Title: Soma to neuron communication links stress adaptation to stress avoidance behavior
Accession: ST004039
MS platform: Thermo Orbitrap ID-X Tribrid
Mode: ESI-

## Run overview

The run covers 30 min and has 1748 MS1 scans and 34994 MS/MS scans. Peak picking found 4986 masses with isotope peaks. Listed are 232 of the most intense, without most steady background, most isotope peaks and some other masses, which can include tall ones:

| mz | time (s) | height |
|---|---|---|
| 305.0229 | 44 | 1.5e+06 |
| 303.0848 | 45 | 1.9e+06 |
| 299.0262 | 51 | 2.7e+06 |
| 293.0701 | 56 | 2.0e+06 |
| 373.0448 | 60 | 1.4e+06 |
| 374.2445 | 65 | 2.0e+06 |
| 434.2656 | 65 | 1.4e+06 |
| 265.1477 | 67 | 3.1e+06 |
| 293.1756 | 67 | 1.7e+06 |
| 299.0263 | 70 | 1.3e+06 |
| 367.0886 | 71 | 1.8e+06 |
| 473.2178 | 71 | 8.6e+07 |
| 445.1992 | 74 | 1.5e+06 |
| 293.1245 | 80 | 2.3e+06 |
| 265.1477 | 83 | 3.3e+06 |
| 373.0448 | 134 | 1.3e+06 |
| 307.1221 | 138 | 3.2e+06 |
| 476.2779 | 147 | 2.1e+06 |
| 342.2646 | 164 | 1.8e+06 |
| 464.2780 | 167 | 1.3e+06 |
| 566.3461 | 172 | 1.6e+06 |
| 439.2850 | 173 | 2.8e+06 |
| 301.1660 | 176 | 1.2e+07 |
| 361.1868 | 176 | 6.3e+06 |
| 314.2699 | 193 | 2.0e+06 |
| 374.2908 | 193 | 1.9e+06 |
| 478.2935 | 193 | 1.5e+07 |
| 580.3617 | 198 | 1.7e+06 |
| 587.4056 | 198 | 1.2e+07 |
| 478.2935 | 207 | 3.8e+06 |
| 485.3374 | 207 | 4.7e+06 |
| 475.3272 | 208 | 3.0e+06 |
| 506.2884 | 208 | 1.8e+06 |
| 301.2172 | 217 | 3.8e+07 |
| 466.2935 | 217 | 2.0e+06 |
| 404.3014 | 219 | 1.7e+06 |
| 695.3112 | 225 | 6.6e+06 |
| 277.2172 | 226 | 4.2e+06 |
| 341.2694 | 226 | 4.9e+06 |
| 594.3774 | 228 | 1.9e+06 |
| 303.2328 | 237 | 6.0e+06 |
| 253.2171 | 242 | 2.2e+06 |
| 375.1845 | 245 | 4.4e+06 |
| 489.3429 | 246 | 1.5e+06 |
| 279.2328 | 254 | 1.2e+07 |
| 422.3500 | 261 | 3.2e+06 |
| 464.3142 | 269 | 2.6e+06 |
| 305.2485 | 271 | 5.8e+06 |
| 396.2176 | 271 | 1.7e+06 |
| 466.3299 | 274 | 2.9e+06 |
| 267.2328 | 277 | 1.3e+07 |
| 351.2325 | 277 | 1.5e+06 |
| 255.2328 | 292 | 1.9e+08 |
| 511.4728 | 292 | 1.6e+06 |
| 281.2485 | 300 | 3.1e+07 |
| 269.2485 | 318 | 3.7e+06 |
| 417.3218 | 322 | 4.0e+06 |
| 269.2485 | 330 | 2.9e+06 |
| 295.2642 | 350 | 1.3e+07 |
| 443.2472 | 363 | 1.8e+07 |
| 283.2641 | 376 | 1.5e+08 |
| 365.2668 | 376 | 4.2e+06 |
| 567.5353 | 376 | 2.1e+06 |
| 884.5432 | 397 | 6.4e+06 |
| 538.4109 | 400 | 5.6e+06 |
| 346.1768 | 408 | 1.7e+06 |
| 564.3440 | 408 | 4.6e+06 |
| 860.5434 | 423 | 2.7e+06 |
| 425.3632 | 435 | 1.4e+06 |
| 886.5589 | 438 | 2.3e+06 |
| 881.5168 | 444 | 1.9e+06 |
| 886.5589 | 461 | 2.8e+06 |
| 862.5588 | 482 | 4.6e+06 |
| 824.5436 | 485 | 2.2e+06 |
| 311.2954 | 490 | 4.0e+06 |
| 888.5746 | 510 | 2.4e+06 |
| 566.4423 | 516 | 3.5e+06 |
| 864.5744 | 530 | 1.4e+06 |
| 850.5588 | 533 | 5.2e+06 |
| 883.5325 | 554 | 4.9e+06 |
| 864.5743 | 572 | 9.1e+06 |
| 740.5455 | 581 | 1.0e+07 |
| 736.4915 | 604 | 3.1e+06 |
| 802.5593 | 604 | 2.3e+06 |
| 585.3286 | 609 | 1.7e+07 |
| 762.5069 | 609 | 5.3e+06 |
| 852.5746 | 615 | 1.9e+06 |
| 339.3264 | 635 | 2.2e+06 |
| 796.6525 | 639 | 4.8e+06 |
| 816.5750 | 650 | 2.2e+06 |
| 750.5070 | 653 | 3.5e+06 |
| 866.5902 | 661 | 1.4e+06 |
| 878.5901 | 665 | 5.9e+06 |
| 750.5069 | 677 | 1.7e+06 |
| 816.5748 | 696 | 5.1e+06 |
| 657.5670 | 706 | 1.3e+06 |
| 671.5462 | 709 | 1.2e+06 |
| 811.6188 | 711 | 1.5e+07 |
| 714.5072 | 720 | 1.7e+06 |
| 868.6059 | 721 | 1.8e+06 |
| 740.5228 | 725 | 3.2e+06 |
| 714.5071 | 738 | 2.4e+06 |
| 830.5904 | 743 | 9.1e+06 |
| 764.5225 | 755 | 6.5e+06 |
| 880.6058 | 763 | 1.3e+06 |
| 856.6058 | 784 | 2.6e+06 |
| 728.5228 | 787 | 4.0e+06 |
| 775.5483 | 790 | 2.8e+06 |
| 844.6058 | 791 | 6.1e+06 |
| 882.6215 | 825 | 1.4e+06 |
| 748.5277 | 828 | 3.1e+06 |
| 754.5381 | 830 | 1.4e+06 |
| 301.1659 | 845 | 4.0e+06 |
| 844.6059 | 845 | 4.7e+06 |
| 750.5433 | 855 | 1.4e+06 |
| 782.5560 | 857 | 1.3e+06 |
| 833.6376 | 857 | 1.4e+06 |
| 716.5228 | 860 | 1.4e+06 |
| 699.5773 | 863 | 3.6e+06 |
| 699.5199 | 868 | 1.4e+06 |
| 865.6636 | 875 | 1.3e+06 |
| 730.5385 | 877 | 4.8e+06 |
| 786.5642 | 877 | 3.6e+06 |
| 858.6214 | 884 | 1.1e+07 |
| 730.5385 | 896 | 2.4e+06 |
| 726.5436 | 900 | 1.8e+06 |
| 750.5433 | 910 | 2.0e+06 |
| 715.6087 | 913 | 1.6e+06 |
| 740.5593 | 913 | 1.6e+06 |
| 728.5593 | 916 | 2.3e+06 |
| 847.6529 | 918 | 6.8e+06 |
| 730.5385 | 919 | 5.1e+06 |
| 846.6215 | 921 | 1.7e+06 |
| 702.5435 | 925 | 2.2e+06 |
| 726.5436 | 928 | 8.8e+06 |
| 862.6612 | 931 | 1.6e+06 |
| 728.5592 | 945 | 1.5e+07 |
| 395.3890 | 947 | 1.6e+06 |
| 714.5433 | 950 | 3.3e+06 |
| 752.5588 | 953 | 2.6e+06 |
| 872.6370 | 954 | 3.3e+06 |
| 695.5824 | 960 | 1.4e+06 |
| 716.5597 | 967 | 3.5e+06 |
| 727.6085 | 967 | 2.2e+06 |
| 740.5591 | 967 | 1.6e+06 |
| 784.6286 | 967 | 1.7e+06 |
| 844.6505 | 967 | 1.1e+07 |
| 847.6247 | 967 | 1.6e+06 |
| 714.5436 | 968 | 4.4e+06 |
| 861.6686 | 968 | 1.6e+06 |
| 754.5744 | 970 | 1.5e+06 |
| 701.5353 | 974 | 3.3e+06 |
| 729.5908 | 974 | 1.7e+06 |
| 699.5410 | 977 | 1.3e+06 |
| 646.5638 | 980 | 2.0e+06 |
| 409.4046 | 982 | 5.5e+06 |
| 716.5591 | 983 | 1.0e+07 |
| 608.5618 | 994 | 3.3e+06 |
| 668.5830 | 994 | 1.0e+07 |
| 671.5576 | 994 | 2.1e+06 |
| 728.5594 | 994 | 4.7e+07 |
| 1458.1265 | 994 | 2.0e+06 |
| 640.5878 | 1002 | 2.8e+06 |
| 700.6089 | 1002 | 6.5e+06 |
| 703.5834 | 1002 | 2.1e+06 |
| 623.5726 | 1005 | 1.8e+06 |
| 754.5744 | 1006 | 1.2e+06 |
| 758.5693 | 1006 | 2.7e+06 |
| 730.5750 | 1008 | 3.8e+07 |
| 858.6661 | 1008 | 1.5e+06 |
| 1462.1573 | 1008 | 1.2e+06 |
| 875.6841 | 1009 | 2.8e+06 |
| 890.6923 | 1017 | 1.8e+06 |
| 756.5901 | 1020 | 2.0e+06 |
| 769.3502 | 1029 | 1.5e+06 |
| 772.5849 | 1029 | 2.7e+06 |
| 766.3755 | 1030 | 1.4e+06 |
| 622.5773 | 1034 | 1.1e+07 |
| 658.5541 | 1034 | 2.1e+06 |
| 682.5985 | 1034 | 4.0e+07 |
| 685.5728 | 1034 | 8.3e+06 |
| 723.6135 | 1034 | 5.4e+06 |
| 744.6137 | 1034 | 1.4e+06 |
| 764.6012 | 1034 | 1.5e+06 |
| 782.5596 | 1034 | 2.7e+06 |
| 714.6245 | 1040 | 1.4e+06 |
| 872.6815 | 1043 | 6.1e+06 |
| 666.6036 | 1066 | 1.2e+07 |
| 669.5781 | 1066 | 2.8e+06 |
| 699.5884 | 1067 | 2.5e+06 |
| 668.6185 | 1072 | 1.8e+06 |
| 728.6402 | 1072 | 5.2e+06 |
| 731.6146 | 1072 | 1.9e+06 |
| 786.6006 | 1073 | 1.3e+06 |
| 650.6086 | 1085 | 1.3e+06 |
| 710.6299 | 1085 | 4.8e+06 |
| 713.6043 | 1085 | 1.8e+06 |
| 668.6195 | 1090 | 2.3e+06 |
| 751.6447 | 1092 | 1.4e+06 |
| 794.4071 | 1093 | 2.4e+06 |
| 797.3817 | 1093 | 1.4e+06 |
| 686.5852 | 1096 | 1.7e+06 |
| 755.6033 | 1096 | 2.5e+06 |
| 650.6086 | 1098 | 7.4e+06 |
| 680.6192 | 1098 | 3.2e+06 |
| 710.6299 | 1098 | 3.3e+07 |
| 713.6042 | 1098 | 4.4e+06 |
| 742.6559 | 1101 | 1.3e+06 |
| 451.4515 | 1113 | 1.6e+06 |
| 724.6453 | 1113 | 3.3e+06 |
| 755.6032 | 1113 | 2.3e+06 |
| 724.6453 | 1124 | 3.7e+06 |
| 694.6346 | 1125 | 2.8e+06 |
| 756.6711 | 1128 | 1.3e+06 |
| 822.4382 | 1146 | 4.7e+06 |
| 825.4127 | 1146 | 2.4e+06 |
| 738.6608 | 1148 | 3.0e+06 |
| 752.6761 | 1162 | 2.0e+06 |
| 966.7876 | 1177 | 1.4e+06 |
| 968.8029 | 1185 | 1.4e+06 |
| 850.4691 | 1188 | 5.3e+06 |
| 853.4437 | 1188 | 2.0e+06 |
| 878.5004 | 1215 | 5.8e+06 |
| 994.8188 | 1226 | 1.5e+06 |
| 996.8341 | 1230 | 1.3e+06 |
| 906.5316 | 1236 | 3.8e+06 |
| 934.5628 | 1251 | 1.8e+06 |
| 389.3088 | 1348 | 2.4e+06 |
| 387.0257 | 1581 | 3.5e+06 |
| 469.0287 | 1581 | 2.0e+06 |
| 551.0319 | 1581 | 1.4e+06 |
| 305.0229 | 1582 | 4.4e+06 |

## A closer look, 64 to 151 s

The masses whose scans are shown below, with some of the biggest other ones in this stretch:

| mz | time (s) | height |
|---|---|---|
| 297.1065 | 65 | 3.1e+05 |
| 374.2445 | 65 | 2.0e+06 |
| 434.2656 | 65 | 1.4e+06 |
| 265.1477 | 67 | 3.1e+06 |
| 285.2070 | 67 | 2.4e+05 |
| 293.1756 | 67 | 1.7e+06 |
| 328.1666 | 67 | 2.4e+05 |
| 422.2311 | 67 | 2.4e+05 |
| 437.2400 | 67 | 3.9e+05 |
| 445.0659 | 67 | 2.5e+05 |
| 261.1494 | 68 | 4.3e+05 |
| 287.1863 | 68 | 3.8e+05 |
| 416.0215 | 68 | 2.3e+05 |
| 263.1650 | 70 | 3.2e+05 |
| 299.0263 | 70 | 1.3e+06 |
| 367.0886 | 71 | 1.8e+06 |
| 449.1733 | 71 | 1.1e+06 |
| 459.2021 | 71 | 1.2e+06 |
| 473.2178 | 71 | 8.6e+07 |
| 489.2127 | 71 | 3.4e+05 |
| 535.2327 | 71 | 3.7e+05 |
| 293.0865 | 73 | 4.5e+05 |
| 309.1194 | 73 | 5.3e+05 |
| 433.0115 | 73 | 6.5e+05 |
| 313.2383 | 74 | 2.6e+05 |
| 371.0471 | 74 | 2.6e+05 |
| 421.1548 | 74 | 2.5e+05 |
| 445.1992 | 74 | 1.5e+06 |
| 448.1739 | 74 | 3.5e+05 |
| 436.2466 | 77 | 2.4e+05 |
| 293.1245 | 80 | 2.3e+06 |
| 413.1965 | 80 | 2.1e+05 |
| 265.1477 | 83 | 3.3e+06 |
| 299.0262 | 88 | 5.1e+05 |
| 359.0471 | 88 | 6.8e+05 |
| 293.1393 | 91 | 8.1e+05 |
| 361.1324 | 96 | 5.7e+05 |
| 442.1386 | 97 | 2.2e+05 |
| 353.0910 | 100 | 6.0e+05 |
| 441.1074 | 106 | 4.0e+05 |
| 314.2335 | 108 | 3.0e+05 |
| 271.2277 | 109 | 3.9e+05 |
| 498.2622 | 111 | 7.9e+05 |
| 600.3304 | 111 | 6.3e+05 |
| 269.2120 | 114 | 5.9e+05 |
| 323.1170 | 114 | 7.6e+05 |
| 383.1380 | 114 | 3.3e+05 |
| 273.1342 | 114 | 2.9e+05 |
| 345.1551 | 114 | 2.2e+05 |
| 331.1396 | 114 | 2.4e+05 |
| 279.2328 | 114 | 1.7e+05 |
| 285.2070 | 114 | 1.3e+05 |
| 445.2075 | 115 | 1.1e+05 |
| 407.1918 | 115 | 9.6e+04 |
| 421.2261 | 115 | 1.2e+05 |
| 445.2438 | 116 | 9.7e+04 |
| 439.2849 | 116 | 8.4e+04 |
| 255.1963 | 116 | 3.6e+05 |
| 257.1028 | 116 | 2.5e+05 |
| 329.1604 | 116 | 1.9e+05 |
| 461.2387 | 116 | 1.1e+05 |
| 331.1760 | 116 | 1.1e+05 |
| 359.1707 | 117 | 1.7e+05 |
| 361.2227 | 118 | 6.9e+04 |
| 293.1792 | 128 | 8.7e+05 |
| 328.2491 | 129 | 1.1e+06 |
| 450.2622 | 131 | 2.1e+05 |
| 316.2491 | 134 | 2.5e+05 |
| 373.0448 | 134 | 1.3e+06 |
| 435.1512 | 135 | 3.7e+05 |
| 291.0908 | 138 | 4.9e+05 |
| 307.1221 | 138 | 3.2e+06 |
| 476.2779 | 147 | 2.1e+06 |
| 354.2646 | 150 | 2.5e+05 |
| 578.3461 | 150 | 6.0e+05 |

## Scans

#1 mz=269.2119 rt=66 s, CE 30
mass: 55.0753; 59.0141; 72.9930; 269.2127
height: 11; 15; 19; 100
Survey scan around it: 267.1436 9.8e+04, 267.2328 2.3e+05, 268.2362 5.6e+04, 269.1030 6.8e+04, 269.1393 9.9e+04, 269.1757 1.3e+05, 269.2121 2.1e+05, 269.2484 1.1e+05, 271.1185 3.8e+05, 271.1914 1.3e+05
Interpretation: The ion is C16H29O3-. Estimated probability 0.96.

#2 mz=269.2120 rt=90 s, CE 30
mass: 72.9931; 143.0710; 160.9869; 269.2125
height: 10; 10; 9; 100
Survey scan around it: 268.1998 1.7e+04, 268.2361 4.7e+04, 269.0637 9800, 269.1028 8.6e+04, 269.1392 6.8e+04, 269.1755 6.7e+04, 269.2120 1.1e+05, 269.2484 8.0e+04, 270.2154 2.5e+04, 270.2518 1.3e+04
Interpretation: Tentative composition C16H29O3-. Estimated probability 0.72. The spectrum may be mixed.

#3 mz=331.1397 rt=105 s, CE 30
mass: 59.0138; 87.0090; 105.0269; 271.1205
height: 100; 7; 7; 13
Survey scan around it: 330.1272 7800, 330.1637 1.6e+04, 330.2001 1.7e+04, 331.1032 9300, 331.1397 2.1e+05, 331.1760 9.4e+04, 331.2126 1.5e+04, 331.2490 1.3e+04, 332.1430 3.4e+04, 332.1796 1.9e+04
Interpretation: The ion is C15H23O8-. Estimated probability 0.99.

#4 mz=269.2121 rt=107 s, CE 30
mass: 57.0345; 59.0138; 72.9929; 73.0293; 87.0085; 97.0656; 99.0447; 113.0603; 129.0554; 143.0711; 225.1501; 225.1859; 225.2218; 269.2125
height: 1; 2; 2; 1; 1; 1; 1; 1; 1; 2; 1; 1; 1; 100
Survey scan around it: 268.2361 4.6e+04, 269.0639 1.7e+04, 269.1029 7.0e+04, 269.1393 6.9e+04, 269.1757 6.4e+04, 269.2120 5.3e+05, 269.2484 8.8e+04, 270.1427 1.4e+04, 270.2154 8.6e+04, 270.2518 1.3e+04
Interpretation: Likely formula C16H30O3 ([M-H]-, ion C16H29O3-). Estimated probability 0.87.

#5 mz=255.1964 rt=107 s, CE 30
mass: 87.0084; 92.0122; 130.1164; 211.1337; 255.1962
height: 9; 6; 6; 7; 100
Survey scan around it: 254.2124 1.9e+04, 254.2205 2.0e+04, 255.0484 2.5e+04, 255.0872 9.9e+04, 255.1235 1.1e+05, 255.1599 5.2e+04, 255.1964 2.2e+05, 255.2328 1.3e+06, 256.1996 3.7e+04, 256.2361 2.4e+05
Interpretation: The ion is C15H27O3-. Estimated probability 0.95.

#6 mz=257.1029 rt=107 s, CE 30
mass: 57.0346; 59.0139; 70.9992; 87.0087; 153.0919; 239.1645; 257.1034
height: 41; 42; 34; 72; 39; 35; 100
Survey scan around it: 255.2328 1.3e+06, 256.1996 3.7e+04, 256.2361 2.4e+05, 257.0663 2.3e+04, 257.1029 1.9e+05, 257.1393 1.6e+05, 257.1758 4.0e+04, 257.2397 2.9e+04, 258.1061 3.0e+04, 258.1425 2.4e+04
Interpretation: The ion is C12H17O6-. Estimated probability 0.99.

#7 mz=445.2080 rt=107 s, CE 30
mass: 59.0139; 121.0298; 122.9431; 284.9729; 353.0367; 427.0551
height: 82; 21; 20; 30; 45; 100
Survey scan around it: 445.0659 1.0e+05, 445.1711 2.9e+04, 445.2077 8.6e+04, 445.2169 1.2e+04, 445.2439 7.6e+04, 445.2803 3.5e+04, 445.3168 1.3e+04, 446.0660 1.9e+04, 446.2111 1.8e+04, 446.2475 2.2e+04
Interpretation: Likely metal adduct ion. Estimated probability 0.51. The spectrum may be mixed.

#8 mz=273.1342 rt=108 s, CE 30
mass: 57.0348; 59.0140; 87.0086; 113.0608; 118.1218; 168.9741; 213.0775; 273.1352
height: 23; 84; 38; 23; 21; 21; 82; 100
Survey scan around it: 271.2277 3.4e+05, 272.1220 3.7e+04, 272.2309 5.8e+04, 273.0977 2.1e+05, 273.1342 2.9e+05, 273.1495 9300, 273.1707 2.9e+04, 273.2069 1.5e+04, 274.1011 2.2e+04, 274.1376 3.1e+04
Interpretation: The ion is C13H21O6-. Estimated probability 1.00.

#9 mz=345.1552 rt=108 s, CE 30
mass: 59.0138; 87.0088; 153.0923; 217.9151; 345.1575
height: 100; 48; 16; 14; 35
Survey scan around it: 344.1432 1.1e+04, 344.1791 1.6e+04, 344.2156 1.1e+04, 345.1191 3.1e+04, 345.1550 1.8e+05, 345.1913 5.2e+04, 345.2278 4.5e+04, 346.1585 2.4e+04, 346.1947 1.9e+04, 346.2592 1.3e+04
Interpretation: The ion is C16H25O8-. Estimated probability 0.90.

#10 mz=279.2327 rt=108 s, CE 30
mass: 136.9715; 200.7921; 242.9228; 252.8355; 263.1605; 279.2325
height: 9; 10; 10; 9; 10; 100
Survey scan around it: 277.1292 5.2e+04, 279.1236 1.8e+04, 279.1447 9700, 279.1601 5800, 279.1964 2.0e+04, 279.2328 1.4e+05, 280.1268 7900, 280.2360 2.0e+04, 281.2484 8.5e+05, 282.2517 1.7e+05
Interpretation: The ion is C18H31O2-. This ion alone may not settle the call.

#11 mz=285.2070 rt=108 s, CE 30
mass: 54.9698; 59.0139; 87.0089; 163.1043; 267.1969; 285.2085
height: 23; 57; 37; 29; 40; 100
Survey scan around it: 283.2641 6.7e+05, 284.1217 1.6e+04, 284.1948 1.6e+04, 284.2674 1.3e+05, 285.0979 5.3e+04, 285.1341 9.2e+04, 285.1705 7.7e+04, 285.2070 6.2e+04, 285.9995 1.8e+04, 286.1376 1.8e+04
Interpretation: Losses from the precursor: H2O to 267.1969. Likely formula C16H30O4 ([M-H]-, ion C16H29O4-). Estimated probability 0.70. The spectrum may be mixed.

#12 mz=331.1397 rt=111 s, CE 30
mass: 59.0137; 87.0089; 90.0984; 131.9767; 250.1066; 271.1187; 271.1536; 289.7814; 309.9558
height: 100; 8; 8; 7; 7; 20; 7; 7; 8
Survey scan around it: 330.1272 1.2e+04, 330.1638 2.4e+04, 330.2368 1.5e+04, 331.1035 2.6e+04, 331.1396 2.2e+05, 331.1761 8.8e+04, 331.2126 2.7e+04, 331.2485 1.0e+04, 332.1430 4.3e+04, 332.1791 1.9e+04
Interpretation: The ion is C15H23O8-. Estimated probability 0.99.

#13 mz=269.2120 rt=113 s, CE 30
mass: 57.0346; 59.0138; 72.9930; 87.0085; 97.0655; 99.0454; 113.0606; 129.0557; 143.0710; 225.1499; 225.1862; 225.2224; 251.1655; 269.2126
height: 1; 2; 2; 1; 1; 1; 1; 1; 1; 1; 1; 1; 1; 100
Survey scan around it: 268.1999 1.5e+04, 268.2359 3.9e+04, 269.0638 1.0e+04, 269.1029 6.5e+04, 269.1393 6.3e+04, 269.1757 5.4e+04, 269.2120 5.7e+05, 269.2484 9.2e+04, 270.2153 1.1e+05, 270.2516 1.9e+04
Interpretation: Likely formula C16H30O3 ([M-H]-, ion C16H29O3-). Estimated probability 0.87.

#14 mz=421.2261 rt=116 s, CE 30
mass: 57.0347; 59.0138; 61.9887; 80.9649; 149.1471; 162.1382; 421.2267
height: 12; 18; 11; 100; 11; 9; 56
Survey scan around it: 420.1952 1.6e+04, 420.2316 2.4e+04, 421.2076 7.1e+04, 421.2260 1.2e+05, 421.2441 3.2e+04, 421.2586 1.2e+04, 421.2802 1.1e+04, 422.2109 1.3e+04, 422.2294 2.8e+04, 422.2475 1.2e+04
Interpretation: The ion is C20H37O7S-. Estimated probability 0.91.

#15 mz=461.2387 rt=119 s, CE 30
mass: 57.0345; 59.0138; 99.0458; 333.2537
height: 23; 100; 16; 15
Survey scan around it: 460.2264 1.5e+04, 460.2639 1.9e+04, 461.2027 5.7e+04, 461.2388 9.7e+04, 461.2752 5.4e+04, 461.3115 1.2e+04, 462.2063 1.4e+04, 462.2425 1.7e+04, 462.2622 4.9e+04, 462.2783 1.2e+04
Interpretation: Tentative composition C22H37O10-. Estimated probability 0.63. The spectrum may be mixed.

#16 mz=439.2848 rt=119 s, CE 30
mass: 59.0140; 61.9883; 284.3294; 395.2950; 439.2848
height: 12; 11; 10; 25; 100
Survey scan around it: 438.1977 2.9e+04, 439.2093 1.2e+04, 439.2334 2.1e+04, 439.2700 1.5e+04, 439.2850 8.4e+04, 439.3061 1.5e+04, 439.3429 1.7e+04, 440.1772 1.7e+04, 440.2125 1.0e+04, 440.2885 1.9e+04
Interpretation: Losses from the precursor: CO2 to 395.2950. Tentative composition C28H39O4-. Estimated probability 0.64. The spectrum may be mixed.

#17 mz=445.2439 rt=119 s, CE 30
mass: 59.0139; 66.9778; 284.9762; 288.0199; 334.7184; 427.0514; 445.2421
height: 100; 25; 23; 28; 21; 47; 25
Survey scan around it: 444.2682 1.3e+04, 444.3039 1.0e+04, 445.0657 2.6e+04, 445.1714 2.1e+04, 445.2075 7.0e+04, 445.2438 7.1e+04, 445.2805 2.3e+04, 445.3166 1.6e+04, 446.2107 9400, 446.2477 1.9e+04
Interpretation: Tentative composition C22H37O9-. This scan alone may not settle the call. Much of the strong signal is not assigned to this ion. The spectrum may be mixed.

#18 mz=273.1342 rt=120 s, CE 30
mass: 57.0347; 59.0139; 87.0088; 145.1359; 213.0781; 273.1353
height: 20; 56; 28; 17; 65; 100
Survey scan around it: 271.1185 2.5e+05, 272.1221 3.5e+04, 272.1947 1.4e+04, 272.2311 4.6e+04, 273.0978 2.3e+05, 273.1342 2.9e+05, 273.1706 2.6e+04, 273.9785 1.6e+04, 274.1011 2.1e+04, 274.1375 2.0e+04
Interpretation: The ion is C13H21O6-. Estimated probability 1.00.

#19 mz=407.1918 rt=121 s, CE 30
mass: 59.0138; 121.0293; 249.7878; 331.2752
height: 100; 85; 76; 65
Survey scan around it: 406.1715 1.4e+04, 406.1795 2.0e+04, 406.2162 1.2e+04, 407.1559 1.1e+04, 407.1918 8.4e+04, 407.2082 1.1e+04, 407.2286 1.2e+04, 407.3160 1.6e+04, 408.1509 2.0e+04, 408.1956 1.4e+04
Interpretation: Tentative composition C18H31O10-. Estimated probability 0.89. The spectrum may be mixed.

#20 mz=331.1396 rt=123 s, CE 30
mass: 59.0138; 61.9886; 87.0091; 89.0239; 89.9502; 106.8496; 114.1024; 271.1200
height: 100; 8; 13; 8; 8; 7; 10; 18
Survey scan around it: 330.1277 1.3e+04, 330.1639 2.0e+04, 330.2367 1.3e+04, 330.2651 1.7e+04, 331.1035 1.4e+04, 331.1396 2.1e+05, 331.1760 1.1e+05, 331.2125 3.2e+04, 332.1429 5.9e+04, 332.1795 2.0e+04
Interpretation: The ion is C15H23O8-. Estimated probability 0.99.

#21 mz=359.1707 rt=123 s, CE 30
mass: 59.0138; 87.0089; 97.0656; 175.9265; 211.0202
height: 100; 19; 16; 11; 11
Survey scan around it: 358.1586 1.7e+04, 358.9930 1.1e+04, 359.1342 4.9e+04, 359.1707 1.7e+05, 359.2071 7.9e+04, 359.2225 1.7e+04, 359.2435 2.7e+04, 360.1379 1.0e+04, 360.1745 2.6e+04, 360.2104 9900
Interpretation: The ion is C17H27O8-. Estimated probability 0.90.

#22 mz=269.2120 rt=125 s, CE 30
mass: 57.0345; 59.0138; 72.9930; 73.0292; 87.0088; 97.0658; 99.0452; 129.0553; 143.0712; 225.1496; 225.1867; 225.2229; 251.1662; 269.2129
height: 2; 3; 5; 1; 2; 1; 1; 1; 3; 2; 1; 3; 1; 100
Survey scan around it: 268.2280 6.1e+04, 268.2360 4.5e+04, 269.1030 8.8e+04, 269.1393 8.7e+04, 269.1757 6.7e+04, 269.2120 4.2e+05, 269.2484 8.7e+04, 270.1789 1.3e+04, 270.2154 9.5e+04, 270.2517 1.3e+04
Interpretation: The ion is C16H29O3-. Estimated probability 0.97.

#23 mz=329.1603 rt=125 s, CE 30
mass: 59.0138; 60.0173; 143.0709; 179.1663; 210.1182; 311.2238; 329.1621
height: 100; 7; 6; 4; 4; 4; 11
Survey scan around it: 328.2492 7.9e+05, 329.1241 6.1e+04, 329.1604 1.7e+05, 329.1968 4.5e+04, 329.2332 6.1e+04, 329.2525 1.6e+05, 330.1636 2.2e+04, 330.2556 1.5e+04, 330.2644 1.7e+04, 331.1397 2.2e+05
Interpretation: Tentative composition C16H25O7-. This ion alone may not settle the call. Estimated probability 0.78. The spectrum may be mixed.

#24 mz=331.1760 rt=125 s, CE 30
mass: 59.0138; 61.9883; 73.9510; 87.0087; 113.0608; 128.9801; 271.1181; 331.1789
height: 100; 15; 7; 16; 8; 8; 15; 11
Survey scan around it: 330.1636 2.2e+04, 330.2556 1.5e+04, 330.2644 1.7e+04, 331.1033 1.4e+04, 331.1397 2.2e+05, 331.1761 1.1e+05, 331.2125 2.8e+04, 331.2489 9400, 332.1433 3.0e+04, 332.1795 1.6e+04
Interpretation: The ion is C16H27O7-. Estimated probability 0.98.

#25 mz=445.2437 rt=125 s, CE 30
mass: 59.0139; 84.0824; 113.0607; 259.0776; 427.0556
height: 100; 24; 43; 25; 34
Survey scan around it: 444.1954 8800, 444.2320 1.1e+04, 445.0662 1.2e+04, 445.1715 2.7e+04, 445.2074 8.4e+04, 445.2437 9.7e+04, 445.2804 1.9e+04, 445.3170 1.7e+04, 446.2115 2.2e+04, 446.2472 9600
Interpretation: Tentative composition C22H37O9-. This scan alone may not settle the call. Estimated probability 0.74. The spectrum may be mixed.

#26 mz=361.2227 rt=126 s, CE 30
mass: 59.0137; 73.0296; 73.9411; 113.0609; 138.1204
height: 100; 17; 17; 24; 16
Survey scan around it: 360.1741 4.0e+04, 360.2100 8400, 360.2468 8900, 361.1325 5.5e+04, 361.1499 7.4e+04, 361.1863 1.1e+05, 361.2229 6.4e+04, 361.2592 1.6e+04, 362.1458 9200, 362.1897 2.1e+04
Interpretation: The ion is C18H33O7-. Estimated probability 0.94.

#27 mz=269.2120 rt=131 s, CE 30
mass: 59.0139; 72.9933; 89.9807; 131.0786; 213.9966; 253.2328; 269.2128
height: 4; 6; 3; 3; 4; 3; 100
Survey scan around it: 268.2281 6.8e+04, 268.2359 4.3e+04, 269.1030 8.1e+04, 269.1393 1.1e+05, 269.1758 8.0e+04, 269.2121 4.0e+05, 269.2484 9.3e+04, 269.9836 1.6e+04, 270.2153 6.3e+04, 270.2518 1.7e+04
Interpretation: Tentative composition C16H29O3-.

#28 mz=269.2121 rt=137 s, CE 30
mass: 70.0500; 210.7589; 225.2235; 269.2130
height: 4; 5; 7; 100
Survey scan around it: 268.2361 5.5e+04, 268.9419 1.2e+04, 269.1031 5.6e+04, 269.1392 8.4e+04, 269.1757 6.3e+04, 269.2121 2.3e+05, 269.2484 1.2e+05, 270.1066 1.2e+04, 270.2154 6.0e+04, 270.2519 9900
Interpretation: Losses from the precursor: CO2 to 225.2235. Tentative composition C16H29O3-. The spectrum may be mixed.

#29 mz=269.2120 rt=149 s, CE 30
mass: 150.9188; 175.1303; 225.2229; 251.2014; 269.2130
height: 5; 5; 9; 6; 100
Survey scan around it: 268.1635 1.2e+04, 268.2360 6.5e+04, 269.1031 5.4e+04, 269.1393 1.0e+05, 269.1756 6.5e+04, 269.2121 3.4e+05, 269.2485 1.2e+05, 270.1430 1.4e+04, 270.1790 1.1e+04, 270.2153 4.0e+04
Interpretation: The ion is C16H29O3-. Estimated probability 0.98.
Ranked candidates for C16H30O3 [M-H]-:
9% 11-Oxohexadecanoic acid, CCCCCC(=O)CCCCCCCCCC(=O)O
7% 4-keto palmitic acid, CCCCCCCCCCCCC(=O)CCC(=O)O
4% 9-Oxohexadecanoic acid, CCCCCCCC(=O)CCCCCCCC(=O)O
80% something else

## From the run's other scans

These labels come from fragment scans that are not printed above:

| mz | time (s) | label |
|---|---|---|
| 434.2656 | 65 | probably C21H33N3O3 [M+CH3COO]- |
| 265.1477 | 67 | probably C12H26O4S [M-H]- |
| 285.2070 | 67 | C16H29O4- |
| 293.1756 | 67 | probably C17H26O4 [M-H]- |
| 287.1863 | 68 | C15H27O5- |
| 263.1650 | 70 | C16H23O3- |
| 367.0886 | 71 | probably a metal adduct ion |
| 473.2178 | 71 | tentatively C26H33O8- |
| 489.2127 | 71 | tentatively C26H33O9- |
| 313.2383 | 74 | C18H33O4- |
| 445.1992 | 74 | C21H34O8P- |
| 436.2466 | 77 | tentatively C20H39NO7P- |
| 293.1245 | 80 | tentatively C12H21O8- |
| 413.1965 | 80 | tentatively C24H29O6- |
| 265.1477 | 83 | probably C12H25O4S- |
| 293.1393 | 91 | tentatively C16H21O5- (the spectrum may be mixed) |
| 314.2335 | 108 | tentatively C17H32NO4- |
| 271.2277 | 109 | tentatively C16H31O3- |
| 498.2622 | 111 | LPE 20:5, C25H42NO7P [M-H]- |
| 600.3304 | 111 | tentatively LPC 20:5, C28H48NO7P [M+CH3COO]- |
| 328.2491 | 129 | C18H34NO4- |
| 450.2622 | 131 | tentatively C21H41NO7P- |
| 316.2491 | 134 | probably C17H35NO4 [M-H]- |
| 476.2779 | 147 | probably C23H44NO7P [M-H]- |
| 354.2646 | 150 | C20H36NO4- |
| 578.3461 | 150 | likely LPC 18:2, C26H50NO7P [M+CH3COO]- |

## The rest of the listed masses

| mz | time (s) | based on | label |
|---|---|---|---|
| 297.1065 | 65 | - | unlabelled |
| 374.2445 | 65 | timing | probably [M-H]- of the molecule that gives 434.2656 (C21H33N3O3) |
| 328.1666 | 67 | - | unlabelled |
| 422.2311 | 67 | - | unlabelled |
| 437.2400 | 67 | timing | probably [M+NO3]- of the molecule that gives 434.2656 (C21H33N3O3) |
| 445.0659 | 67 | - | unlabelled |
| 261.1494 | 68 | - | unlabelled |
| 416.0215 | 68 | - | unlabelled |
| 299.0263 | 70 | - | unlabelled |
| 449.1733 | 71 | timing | probably [M+Cl]- of the molecule that gives 473.2178 (tentatively C24H30O6) |
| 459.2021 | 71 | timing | probably [M+HCOO]- of the molecule that gives 473.2178 (tentatively C24H30O6) |
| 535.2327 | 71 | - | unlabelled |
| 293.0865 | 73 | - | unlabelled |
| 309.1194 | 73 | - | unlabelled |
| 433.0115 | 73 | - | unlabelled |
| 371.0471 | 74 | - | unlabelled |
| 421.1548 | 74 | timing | probably [M+Cl]- of the molecule that gives 445.1992 (C19H31O6P) |
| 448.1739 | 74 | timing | probably [M+NO3]- of the molecule that gives 445.1992 (C19H31O6P) |
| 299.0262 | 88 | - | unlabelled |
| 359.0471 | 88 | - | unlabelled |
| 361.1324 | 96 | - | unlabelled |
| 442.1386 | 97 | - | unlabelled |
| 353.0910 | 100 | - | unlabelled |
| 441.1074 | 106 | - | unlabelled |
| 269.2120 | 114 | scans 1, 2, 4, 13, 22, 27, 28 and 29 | probably C16H30O3 [M-H]- |
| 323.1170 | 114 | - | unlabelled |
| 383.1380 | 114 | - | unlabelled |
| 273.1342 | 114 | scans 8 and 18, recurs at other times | C13H21O6- (perhaps background, or a peak's tail) |
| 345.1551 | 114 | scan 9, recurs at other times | C16H25O8- (perhaps background, or a peak's tail) |
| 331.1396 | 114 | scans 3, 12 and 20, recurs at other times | C15H23O8- (perhaps background, or a peak's tail) |
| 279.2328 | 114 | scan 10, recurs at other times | probably C18H31O2- (perhaps background, or a peak's tail) |
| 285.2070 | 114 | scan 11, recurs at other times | probably C16H30O4 [M-H]- (the spectrum may be mixed) (perhaps background, or a peak's tail) |
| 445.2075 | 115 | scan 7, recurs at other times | probably a metal adduct ion (perhaps background, or a peak's tail) |
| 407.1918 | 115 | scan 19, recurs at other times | tentatively C18H31O10- (the spectrum may be mixed) (perhaps background, or a peak's tail) |
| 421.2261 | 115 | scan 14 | C20H37O7S- |
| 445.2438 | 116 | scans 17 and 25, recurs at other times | tentatively C22H37O9- (the spectrum may be mixed) (perhaps background, or a peak's tail) |
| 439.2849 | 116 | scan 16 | tentatively C28H39O4- (the spectrum may be mixed) |
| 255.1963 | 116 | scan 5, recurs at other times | C15H27O3- (perhaps background, or a peak's tail) |
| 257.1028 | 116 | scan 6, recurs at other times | C12H17O6- (perhaps background, or a peak's tail) |
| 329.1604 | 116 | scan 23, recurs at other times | tentatively C16H25O7- (the spectrum may be mixed) (perhaps background, or a peak's tail) |
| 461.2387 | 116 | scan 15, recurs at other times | tentatively C22H37O10- (the spectrum may be mixed) (perhaps background, or a peak's tail) |
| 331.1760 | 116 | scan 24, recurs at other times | C16H27O7- (perhaps background, or a peak's tail) |
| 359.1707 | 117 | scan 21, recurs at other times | C17H27O8- (perhaps background, or a peak's tail) |
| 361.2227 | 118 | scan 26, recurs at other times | C18H33O7- (perhaps background, or a peak's tail) |
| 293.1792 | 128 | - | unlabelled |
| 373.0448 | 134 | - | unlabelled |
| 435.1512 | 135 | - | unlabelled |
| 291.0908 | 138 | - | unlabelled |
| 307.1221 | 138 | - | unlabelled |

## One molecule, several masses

- At 65 s, 3 masses probably come from one molecule, C21H33N3O3: 434.2656 [M+CH3COO]-, 374.2445 [M-H]- and 437.2400 [M+NO3]-.
- At 71 s, 3 masses probably come from one molecule, C24H30O6: 473.2178 [M+CH3COO]-, 459.2021 [M+HCOO]- and 449.1733 [M+Cl]-.
- At 74 s, 3 masses probably come from one molecule, C19H31O6P: 445.1992 [M+CH3COO]-, 421.1548 [M+Cl]- and 448.1739 [M+NO3]-.